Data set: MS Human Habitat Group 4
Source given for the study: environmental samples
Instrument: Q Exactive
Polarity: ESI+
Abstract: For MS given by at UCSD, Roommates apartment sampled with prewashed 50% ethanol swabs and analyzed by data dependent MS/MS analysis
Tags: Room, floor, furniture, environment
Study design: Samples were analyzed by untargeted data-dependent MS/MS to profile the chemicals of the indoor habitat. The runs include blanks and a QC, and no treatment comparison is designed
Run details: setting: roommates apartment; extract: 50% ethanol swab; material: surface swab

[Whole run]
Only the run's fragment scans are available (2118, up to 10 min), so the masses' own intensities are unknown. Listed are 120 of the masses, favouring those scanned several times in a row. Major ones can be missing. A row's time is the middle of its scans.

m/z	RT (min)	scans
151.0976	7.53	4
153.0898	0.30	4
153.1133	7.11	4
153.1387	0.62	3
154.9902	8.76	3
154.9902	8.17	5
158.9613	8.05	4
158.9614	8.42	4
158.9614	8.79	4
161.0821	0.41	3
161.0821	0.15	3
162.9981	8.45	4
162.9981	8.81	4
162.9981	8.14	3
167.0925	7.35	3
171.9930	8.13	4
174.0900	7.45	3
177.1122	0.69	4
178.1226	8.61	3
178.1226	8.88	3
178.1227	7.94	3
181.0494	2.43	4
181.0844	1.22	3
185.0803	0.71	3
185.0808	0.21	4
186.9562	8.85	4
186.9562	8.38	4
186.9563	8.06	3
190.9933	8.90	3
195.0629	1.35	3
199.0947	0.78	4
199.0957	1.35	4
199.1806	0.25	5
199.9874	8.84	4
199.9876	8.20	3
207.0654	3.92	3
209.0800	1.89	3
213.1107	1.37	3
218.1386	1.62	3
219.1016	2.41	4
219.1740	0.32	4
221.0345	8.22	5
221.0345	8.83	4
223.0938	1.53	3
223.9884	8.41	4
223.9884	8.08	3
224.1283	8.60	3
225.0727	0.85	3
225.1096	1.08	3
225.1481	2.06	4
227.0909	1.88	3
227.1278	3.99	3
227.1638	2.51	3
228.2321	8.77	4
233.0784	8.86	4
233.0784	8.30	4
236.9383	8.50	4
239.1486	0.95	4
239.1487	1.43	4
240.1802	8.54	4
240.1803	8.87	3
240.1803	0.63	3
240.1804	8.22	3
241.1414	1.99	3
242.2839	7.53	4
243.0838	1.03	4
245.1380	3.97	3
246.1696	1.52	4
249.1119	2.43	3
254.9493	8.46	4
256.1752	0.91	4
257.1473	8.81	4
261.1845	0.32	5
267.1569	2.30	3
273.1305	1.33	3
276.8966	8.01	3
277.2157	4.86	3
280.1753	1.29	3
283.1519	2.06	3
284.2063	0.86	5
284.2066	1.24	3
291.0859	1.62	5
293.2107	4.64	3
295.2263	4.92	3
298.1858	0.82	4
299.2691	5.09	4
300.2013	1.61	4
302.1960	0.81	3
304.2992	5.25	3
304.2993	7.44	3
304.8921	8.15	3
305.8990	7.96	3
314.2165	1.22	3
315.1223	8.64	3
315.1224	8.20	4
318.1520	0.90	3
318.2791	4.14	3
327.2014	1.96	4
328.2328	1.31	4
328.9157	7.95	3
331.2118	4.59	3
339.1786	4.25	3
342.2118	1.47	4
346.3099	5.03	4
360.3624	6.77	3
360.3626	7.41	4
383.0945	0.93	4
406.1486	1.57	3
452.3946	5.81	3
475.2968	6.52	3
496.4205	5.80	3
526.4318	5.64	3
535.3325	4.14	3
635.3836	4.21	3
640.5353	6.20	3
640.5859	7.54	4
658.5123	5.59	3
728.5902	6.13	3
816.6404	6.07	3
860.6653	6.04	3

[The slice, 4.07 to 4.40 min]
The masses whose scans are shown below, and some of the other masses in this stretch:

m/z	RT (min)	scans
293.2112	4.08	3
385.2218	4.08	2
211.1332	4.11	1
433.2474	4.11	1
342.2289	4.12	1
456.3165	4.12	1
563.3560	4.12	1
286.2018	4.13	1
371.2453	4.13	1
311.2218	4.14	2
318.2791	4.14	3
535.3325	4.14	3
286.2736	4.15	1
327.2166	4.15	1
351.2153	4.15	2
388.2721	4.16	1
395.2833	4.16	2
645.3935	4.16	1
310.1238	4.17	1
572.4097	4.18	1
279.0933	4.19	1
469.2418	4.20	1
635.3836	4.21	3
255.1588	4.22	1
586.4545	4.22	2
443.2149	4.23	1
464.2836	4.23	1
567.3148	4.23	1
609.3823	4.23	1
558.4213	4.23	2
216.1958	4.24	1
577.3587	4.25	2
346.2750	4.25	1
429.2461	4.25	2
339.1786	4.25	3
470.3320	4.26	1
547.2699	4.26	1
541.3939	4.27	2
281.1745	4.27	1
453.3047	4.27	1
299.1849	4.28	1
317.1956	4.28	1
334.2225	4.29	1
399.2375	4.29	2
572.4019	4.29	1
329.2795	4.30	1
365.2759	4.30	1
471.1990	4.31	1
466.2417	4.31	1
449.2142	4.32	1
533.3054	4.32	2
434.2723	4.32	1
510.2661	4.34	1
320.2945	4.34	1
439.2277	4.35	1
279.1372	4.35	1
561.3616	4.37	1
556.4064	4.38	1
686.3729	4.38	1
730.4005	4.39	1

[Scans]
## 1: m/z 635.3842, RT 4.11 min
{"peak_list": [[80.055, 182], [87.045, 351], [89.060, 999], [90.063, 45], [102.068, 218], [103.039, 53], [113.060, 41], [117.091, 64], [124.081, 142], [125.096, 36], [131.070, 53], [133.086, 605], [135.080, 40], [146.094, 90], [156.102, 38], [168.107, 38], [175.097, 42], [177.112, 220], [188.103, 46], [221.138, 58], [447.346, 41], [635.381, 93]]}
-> Likely HO-PEG14-OH, OCCOCCOCCOCCOCCOCCOCCOCCOCCOCCOCCOCCOCCOCCO (C28H58O15, [M+H]+). Confidence 0.78. Class: Organooxygen compounds.
Peak formulas, by exact mass: 635.381: C28H59O15+ (precursor); 221.138: C10H21O5+ (piece *CCOCCOCCOCCOCCO); 177.112: C8H17O4+ (piece *CCOCCOCCOCCO); 175.097: C8H15O4+; 135.080: C9H11O+; 131.070: C6H11O3+; 117.091: C6H13O2+; 113.060: C6H9O2+; 103.039: C4H7O3+; 89.060: C4H9O2+ (piece *CCOCCO); 87.045: C4H7O2+
Candidates for C28H58O15 [M+H]+, with the chance of each: 78% HO-PEG14-OH, OCCOCCOCCOCCOCCOCCOCCOCCOCCOCCOCCOCCOCCOCCO; 22% something else

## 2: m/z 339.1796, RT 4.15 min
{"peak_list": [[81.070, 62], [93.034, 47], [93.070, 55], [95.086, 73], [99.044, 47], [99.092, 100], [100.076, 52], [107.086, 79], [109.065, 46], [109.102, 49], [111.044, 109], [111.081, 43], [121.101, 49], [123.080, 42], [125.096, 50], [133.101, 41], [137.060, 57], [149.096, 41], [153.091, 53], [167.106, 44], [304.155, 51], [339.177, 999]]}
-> Fragments with one fitting formula: 121.101 C9H13+, 111.081 C7H11O+, 111.044 C6H7O2+, 109.102 C8H13+, 109.065 C7H9O+, 107.086 C8H11+, 100.076 C5H10NO+, 99.092 C5H11N2+, 99.044 C5H7O2+, 95.086 C7H11+, 93.070 C7H9+, 93.034 C6H5O+, 81.070 C6H9+.

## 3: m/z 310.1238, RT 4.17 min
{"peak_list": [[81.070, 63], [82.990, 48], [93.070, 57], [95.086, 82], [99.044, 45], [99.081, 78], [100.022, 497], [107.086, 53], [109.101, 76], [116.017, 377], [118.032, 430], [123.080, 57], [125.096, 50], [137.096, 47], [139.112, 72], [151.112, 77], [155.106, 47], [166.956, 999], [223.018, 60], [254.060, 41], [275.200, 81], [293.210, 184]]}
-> Fragments with one fitting formula: 109.101 C8H13+, 107.086 C8H11+, 99.081 C6H11O+, 95.086 C7H11+, 93.070 C7H9+, 81.070 C6H9+.

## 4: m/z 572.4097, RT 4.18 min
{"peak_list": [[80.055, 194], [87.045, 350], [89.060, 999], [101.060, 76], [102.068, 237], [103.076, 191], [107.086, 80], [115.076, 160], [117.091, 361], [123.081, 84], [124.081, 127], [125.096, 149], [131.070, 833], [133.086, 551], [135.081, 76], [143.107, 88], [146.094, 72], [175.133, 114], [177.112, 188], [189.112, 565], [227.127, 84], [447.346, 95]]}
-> Fragments with one fitting formula: 135.081 C9H11O+, 123.081 C8H11O+, 117.091 C6H13O2+, 115.076 C6H11O2+, 107.086 C8H11+, 103.076 C5H11O2+, 101.060 C5H9O2+, 89.060 C4H9O2+, 87.045 C4H7O2+.

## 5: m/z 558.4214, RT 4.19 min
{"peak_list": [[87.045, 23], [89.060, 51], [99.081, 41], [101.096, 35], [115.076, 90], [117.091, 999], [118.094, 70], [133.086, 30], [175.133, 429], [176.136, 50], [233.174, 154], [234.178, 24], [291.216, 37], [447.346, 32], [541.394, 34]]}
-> Tentatively PPG (9), CC(O)COC(C)COC(C)COC(C)COC(C)COC(C)COC(C)COC(C)COC(C)CO (C27H56O10, [M+NH4]+). Confidence 0.66. Class: Organooxygen compounds.
Peak formulas, by exact mass: 233.174: C12H25O4+; 175.133: C9H19O3+; 117.091: C6H13O2+; 115.076: C6H11O2+; 99.081: C6H11O+; 89.060: C4H9O2+
Candidates for C27H56O10 [M+NH4]+, with the chance of each: 66% PPG (9), CC(O)COC(C)COC(C)COC(C)COC(C)COC(C)COC(C)COC(C)COC(C)CO; 34% something else

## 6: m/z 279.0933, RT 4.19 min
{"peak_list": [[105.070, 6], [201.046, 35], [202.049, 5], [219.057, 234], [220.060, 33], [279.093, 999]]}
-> Ion formula probably C18H16OP+.

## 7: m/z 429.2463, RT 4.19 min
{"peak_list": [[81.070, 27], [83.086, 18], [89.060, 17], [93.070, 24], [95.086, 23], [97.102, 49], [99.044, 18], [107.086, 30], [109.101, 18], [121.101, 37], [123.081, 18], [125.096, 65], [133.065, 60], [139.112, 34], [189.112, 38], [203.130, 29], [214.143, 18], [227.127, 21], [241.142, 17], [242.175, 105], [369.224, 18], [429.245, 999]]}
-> Fragments with one fitting formula: 123.081 C8H11O+, 121.101 C9H13+, 109.101 C8H13+, 107.086 C8H11+, 99.044 C5H7O2+, 97.102 C7H13+, 95.086 C7H11+, 93.070 C7H9+, 89.060 C4H9O2+, 83.086 C6H11+, 81.070 C6H9+.

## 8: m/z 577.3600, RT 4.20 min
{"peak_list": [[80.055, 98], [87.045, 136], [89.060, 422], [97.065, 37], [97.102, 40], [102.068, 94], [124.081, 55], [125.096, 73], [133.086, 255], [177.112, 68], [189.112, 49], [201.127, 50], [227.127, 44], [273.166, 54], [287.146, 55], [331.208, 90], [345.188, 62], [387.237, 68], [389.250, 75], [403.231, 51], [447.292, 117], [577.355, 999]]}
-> Fragments with one fitting formula: 97.102 C7H13+, 97.065 C6H9O+, 89.060 C4H9O2+, 87.045 C4H7O2+.

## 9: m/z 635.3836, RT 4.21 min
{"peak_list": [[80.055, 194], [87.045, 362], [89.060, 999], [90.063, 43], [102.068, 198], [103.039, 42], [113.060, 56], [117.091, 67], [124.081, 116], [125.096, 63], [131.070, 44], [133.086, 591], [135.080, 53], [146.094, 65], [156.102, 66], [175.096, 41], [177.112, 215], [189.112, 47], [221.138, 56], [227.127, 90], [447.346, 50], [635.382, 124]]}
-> Likely HO-PEG14-OH, OCCOCCOCCOCCOCCOCCOCCOCCOCCOCCOCCOCCOCCOCCO (C28H58O15, [M+H]+). Confidence 0.77. Class: Organooxygen compounds. This scan alone may not settle the call.
Peak formulas, by exact mass: 635.382: C28H59O15+ (precursor); 227.127: C12H19O4+; 221.138: C10H21O5+ (piece *CCOCCOCCOCCOCCO); 189.112: C9H17O4+; 177.112: C8H17O4+ (piece *CCOCCOCCOCCO); 175.096: C8H15O4+; 135.080: C9H11O+; 131.070: C6H11O3+; 125.096: C8H13O+; 117.091: C6H13O2+; 113.060: C6H9O2+; 103.039: C4H7O3+; 89.060: C4H9O2+ (piece *CCOCCO); 87.045: C4H7O2+
Candidates for C28H58O15 [M+H]+, with the chance of each: 77% HO-PEG14-OH, OCCOCCOCCOCCOCCOCCOCCOCCOCCOCCOCCOCCOCCOCCO; 23% something else

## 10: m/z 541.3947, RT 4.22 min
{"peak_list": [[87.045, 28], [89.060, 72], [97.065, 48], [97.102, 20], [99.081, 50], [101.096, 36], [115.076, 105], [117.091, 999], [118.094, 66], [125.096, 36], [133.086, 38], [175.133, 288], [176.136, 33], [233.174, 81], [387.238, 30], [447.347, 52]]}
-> Comes out with scan 5, and together they fit one molecule, C27H56O10, as [M+NH4]+ there and [M+H]+ here. Tentatively PPG (9), CC(O)COC(C)COC(C)COC(C)COC(C)COC(C)COC(C)COC(C)COC(C)CO (C27H56O10, [M+H]+). Confidence 0.66. Class: Organooxygen compounds.
Peak formulas, by exact mass: 233.174: C12H25O4+; 175.133: C9H19O3+; 117.091: C6H13O2+; 115.076: C6H11O2+; 99.081: C6H11O+; 97.065: C6H9O+; 89.060: C4H9O2+
Candidates for C27H56O10 [M+H]+, with the chance of each: 66% PPG (9), CC(O)COC(C)COC(C)COC(C)COC(C)COC(C)COC(C)COC(C)COC(C)CO; 34% something else

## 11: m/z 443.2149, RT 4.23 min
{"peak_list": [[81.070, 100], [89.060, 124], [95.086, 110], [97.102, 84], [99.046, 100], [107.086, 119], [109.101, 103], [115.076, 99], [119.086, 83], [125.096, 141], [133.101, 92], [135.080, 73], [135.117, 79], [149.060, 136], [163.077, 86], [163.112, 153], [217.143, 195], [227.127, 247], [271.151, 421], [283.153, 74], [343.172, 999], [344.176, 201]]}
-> Fragments with one fitting formula: 135.117 C10H15+, 125.096 C8H13O+, 119.086 C9H11+, 115.076 C6H11O2+, 109.101 C8H13+, 107.086 C8H11+, 97.102 C7H13+, 95.086 C7H11+, 89.060 C4H9O2+, 81.070 C6H9+.

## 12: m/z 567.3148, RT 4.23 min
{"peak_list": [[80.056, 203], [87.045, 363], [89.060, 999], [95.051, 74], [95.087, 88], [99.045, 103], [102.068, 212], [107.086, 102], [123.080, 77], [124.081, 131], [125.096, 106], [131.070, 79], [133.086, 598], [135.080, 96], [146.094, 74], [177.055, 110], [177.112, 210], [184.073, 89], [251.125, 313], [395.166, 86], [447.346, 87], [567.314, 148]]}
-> Fragments with one fitting formula: 125.096 C8H13O+, 107.086 C8H11+, 99.045 C5H7O2+, 89.060 C4H9O2+, 87.045 C4H7O2+.

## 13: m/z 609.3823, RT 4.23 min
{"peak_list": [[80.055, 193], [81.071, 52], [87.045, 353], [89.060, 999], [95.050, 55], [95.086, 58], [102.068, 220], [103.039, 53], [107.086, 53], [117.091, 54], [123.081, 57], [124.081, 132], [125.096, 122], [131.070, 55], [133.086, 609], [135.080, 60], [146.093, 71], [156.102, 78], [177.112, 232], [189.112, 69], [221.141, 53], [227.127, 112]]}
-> Ion formula probably C28H58NaO12+. This ion alone may not settle the call. Confidence 0.89.
Peak formulas, by exact mass: 227.127: C12H19O4+; 189.112: C9H17O4+; 177.112: C8H17O4+; 135.080: C9H11O+; 131.070: C6H11O3+; 125.096: C8H13O+; 123.081: C8H11O+; 117.091: C6H13O2+; 107.086: C8H11+; 103.039: C4H7O3+; 95.086: C7H11+; 95.050: C6H7O+; 89.060: C4H9O2+; 87.045: C4H7O2+; 81.071: C6H9+

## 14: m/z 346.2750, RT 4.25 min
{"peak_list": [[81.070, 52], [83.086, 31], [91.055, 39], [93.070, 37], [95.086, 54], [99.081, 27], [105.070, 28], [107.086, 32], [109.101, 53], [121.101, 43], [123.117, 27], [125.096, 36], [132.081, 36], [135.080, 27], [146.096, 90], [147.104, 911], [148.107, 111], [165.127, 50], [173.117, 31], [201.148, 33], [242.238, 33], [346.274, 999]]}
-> Fragments with one fitting formula: 146.096 C10H12N+, 109.101 C8H13+, 95.086 C7H11+, 81.070 C6H9+. Formula candidates: C22H36NO2+ 0.30.

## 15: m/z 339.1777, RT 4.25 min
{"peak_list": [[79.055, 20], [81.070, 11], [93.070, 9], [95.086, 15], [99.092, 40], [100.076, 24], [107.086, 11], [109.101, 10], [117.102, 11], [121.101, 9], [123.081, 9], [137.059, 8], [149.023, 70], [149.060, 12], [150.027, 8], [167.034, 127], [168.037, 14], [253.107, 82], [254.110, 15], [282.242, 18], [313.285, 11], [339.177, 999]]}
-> Fragments with one fitting formula: 123.081 C8H11O+, 121.101 C9H13+, 117.102 C5H13N2O+, 109.101 C8H13+, 107.086 C8H11+, 100.076 C5H10NO+, 99.092 C5H11N2+, 95.086 C7H11+, 93.070 C7H9+, 81.070 C6H9+, 79.055 C6H7+. Formula candidates: C14H23N6O4+ 0.11.

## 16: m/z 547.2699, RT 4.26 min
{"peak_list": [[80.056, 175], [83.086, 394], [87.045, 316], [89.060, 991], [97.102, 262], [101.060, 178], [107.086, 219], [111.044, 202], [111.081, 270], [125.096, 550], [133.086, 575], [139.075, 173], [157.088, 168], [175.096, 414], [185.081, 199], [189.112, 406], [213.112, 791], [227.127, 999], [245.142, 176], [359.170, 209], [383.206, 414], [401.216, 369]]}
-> Fragments with one fitting formula: 111.081 C7H11O+, 111.044 C6H7O2+, 107.086 C8H11+, 101.060 C5H9O2+, 97.102 C7H13+, 89.060 C4H9O2+, 87.045 C4H7O2+, 83.086 C6H11+. Formula candidates: C21H43N2O14+ 0.27.

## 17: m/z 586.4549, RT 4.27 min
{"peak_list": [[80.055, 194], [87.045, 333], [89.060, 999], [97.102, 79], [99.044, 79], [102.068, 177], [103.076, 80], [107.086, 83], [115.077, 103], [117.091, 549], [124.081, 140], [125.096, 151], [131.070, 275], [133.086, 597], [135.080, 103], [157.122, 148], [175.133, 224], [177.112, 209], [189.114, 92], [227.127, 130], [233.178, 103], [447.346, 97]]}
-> C29H64NO10+; most likely C29H60O10 as [M+NH4]+. No structure assigned. Confidence 0.89. Class: Organooxygen compounds.
Peak formulas, by exact mass: 233.178: C15H23NO+•; 227.127: C12H19O4+; 177.112: C8H17O4+; 175.133: C9H19O3+; 157.122: C9H17O2+; 135.080: C9H11O+; 131.070: C6H11O3+; 125.096: C8H13O+; 117.091: C6H13O2+; 107.086: C8H11+; 103.076: C5H11O2+; 99.044: C5H7O2+; 97.102: C7H13+; 89.060: C4H9O2+; 87.045: C4H7O2+

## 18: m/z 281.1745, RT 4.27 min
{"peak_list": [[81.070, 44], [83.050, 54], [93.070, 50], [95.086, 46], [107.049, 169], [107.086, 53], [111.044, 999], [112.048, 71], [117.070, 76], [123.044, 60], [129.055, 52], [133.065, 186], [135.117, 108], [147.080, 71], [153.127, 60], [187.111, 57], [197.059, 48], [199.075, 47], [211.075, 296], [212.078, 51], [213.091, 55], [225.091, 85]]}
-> C16H25O4+; most likely C16H24O4 as [M+H]+. No structure assigned. Confidence 0.75.
Peak formulas, by exact mass: 187.111: C13H15O+; 153.127: C10H17O+; 147.080: C10H11O+; 135.117: C10H15+; 133.065: C9H9O+; 129.055: C6H9O3+; 123.044: C7H7O2+; 117.070: C9H9+; 111.044: C6H7O2+; 107.086: C8H11+; 107.049: C7H7O+; 95.086: C7H11+; 93.070: C7H9+; 83.050: C5H7O+; 81.070: C6H9+
Candidates for C16H24O4 [M+H]+, with the chance of each: 14% CC1CCCC=CC2CC(O)CC2C(O)C=CC(=O)O1; 4% 10-(4-hydroxyphenoxy)decanoic acid, O=C(O)CCCCCCCCCOc1ccc(O)cc1; 82% something else

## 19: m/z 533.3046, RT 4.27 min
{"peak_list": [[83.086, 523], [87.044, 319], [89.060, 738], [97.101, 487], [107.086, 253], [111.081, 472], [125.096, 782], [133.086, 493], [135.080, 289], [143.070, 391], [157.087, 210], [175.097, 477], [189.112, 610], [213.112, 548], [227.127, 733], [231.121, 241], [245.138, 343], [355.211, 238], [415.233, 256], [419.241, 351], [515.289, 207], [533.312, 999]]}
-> Fragments with one fitting formula: 111.081 C7H11O+, 107.086 C8H11+, 97.101 C7H13+, 89.060 C4H9O2+, 87.044 C4H7O2+, 83.086 C6H11+.

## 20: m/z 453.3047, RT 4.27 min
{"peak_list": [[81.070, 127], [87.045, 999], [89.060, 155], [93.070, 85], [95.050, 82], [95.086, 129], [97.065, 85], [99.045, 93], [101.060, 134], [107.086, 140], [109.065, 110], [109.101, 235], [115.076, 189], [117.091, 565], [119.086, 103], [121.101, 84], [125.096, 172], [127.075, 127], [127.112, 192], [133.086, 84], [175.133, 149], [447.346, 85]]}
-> C22H45O9+; most likely C22H44O9 as [M+H]+. No structure assigned. Confidence 0.76.
Peak formulas, by exact mass: 175.133: C9H19O3+; 127.112: C8H15O+; 127.075: C7H11O2+; 125.096: C8H13O+; 121.101: C9H13+; 119.086: C9H11+; 117.091: C6H13O2+; 115.076: C6H11O2+; 109.101: C8H13+; 109.065: C7H9O+; 107.086: C8H11+; 101.060: C5H9O2+; 99.045: C5H7O2+; 97.065: C6H9O+; 95.086: C7H11+; 95.050: C6H7O+; 93.070: C7H9+; 89.060: C4H9O2+; 87.045: C4H7O2+; 81.070: C6H9+

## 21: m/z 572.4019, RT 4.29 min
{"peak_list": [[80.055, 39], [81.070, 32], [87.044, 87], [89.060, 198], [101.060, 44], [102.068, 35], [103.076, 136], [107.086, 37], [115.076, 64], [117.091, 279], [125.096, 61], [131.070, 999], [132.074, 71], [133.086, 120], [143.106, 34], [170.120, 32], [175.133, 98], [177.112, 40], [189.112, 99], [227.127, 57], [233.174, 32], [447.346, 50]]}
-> Ion formula probably C27H58NO11+. This spectrum alone may not be enough to confirm it. Confidence 0.72.
Peak formulas, by exact mass: 227.127: C12H19O4+; 189.112: C9H17O4+; 177.112: C8H17O4+; 175.133: C9H19O3+; 131.070: C6H11O3+; 125.096: C8H13O+; 117.091: C6H13O2+; 115.076: C6H11O2+; 103.076: C5H11O2+; 101.060: C5H9O2+; 89.060: C4H9O2+; 87.044: C4H7O2+

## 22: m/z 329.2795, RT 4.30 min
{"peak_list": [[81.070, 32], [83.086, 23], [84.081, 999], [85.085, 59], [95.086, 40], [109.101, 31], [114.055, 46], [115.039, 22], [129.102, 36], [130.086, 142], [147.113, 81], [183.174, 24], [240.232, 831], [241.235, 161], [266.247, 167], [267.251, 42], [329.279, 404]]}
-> C18H37N2O3+; most likely C18H36N2O3 as [M+H]+. No structure assigned. Confidence 0.83. Class: Carboxylic acids and derivatives. This scan alone may not settle the call.
Peak formulas, by exact mass: 329.279: C18H37N2O3+ (precursor); 266.247: C17H32NO+; 240.232: C15H30NO+; 147.113: C6H15N2O2+; 130.086: C6H12NO2+; 114.055: C5H8NO2+; 84.081: C5H10N+
Candidates for C18H36N2O3 [M+H]+, with the chance of each: 23% Lauroyl Lysine, CCCCCCCCCCCC(=O)NCCCCC(N)C(=O)O; 7% Lys-C12:0, CCCCCCCCCCCC(=O)NC(CCCCN)C(=O)O; 70% something else

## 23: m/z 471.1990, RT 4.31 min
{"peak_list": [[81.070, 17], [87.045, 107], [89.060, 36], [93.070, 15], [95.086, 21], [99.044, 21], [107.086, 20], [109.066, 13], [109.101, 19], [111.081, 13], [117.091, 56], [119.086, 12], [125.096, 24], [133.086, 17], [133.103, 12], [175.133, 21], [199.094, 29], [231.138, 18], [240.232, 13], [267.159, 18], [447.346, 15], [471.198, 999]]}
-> Fragments with one fitting formula: 119.086 C9H11+, 117.091 C6H13O2+, 111.081 C7H11O+, 109.101 C8H13+, 107.086 C8H11+, 99.044 C5H7O2+, 95.086 C7H11+, 93.070 C7H9+, 89.060 C4H9O2+, 87.045 C4H7O2+, 81.070 C6H9+. Formula candidates: C24H32NaO8+ 0.16.

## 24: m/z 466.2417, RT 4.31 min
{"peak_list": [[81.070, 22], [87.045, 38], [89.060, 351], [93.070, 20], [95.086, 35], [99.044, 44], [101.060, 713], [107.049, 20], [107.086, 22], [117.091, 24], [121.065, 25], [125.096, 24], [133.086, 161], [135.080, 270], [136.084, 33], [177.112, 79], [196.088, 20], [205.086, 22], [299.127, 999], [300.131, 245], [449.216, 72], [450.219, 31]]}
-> Fragments with one fitting formula: 101.060 C5H9O2+, 89.060 C4H9O2+.

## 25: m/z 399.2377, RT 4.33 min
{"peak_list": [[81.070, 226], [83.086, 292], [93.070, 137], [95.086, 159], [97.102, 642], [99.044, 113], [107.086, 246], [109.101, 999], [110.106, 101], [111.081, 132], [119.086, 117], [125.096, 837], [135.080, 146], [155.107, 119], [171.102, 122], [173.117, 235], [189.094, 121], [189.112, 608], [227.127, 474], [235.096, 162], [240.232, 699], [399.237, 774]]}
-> C21H35O7+; most likely C21H34O7 as [M+H]+. No structure assigned. Confidence 0.71.
Peak formulas, by exact mass: 399.237: C21H35O7+ (precursor); 227.127: C12H19O4+; 189.112: C9H17O4+; 173.117: C9H17O3+; 171.102: C9H15O3+; 155.107: C9H15O2+; 135.080: C9H11O+; 125.096: C8H13O+; 119.086: C9H11+; 111.081: C7H11O+; 109.101: C8H13+; 107.086: C8H11+; 99.044: C5H7O2+; 97.102: C7H13+; 95.086: C7H11+; 93.070: C7H9+; 83.086: C6H11+; 81.070: C6H9+

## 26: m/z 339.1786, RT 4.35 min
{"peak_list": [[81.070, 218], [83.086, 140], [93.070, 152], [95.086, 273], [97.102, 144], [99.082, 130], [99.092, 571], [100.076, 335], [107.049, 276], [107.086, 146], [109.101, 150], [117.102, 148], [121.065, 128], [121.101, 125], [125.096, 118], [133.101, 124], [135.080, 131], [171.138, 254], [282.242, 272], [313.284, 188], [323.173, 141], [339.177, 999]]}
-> Fragments with one fitting formula: 125.096 C8H13O+, 121.101 C9H13+, 117.102 C5H13N2O+, 109.101 C8H13+, 107.086 C8H11+, 107.049 C7H7O+, 100.076 C5H10NO+, 99.092 C5H11N2+, 97.102 C7H13+, 95.086 C7H11+, 93.070 C7H9+, 83.086 C6H11+, 81.070 C6H9+.

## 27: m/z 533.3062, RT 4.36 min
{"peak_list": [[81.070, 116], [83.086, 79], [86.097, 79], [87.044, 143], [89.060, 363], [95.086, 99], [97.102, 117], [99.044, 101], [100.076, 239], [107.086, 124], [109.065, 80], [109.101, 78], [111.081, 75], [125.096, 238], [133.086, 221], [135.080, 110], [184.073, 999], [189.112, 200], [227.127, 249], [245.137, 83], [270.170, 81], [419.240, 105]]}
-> Fragments with one fitting formula: 125.096 C8H13O+, 111.081 C7H11O+, 109.101 C8H13+, 109.065 C7H9O+, 107.086 C8H11+, 100.076 C5H10NO+, 99.044 C5H7O2+, 97.102 C7H13+, 95.086 C7H11+, 89.060 C4H9O2+, 87.044 C4H7O2+, 86.097 C5H12N+, 83.086 C6H11+, 81.070 C6H9+.

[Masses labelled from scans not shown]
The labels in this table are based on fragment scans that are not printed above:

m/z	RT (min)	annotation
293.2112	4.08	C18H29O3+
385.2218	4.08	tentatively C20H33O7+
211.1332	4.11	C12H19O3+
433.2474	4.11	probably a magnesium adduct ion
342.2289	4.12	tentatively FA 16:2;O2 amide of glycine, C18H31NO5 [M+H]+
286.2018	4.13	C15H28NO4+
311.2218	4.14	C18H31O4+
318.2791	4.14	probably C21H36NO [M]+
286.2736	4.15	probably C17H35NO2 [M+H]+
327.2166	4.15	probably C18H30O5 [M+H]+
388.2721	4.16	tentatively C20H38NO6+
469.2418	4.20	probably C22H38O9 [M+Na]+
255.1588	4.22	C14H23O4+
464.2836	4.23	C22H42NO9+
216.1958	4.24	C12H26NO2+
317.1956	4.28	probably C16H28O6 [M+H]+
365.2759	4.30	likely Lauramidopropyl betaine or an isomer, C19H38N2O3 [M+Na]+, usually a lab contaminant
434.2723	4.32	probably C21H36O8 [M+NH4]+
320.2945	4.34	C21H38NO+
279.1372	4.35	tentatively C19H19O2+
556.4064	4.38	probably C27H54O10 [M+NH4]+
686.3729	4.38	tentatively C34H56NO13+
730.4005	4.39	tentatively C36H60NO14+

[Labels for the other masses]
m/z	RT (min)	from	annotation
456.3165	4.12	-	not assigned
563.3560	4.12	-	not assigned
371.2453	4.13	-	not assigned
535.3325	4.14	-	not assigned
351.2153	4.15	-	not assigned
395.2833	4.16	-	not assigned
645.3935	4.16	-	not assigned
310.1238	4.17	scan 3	not assigned
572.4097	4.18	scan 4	not assigned
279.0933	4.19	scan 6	tentatively C18H16OP+
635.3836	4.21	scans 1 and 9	likely HO-PEG14-OH, C28H58O15 [M+H]+, usually a lab contaminant
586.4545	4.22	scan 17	probably C29H60O10 [M+NH4]+
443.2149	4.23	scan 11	not assigned
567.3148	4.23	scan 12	not assigned
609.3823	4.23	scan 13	tentatively C28H58NaO12+
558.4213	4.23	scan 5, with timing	probably [M+NH4]+ of the molecule that gives 541.3939 (tentatively PPG (9)), usually a lab contaminant
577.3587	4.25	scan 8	not assigned
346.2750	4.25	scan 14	not assigned
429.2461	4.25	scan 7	not assigned
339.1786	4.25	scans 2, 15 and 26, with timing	probably [M+Na]+ of the molecule that gives 317.1956 (C16H28O6)
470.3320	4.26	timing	probably [M+NH4]+ of the molecule that gives 453.3047 (C22H44O9)
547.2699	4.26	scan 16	not assigned
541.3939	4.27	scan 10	tentatively PPG (9), C27H56O10 [M+H]+, usually a lab contaminant
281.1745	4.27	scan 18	probably C16H24O4 [M+H]+
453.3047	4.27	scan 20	probably C22H44O9 [M+H]+
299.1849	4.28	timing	probably [M+H-H2O]+ of the molecule that gives 317.1956 (C16H28O6)
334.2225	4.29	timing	probably [M+NH4]+ of the molecule that gives 317.1956 (C16H28O6)
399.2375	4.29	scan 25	probably C21H34O7 [M+H]+
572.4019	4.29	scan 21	tentatively C27H58NO11+
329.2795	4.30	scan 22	probably C18H36N2O3 [M+H]+
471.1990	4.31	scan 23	not assigned
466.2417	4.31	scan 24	not assigned
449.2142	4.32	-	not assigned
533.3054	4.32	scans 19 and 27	not assigned
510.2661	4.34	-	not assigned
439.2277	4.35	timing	probably [M+Na]+ of the molecule that gives 434.2723 (C21H36O8)
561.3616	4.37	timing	probably [M+Na]+ of the molecule that gives 556.4064 (C27H54O10)

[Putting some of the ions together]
- At 4.27 min, 2 masses probably come from one molecule, tentatively PPG (9) (C27H56O10), usually a lab contaminant: 541.3939 [M+H]+ and 558.4213 [M+NH4]+.
- At 4.27 min, 2 masses probably come from one molecule, C22H44O9: 453.3047 [M+H]+ and 470.3320 [M+NH4]+.
- At 4.28 min, 4 masses probably come from one molecule, C16H28O6: 317.1956 [M+H]+, 339.1786 [M+Na]+, 334.2225 [M+NH4]+ and 299.1849 [M+H-H2O]+.
- At 4.32 min, 2 masses probably come from one molecule, C21H36O8: 434.2723 [M+NH4]+ and 439.2277 [M+Na]+.
- At 4.38 min, 2 masses probably come from one molecule, C27H54O10: 556.4064 [M+NH4]+ and 561.3616 [M+Na]+.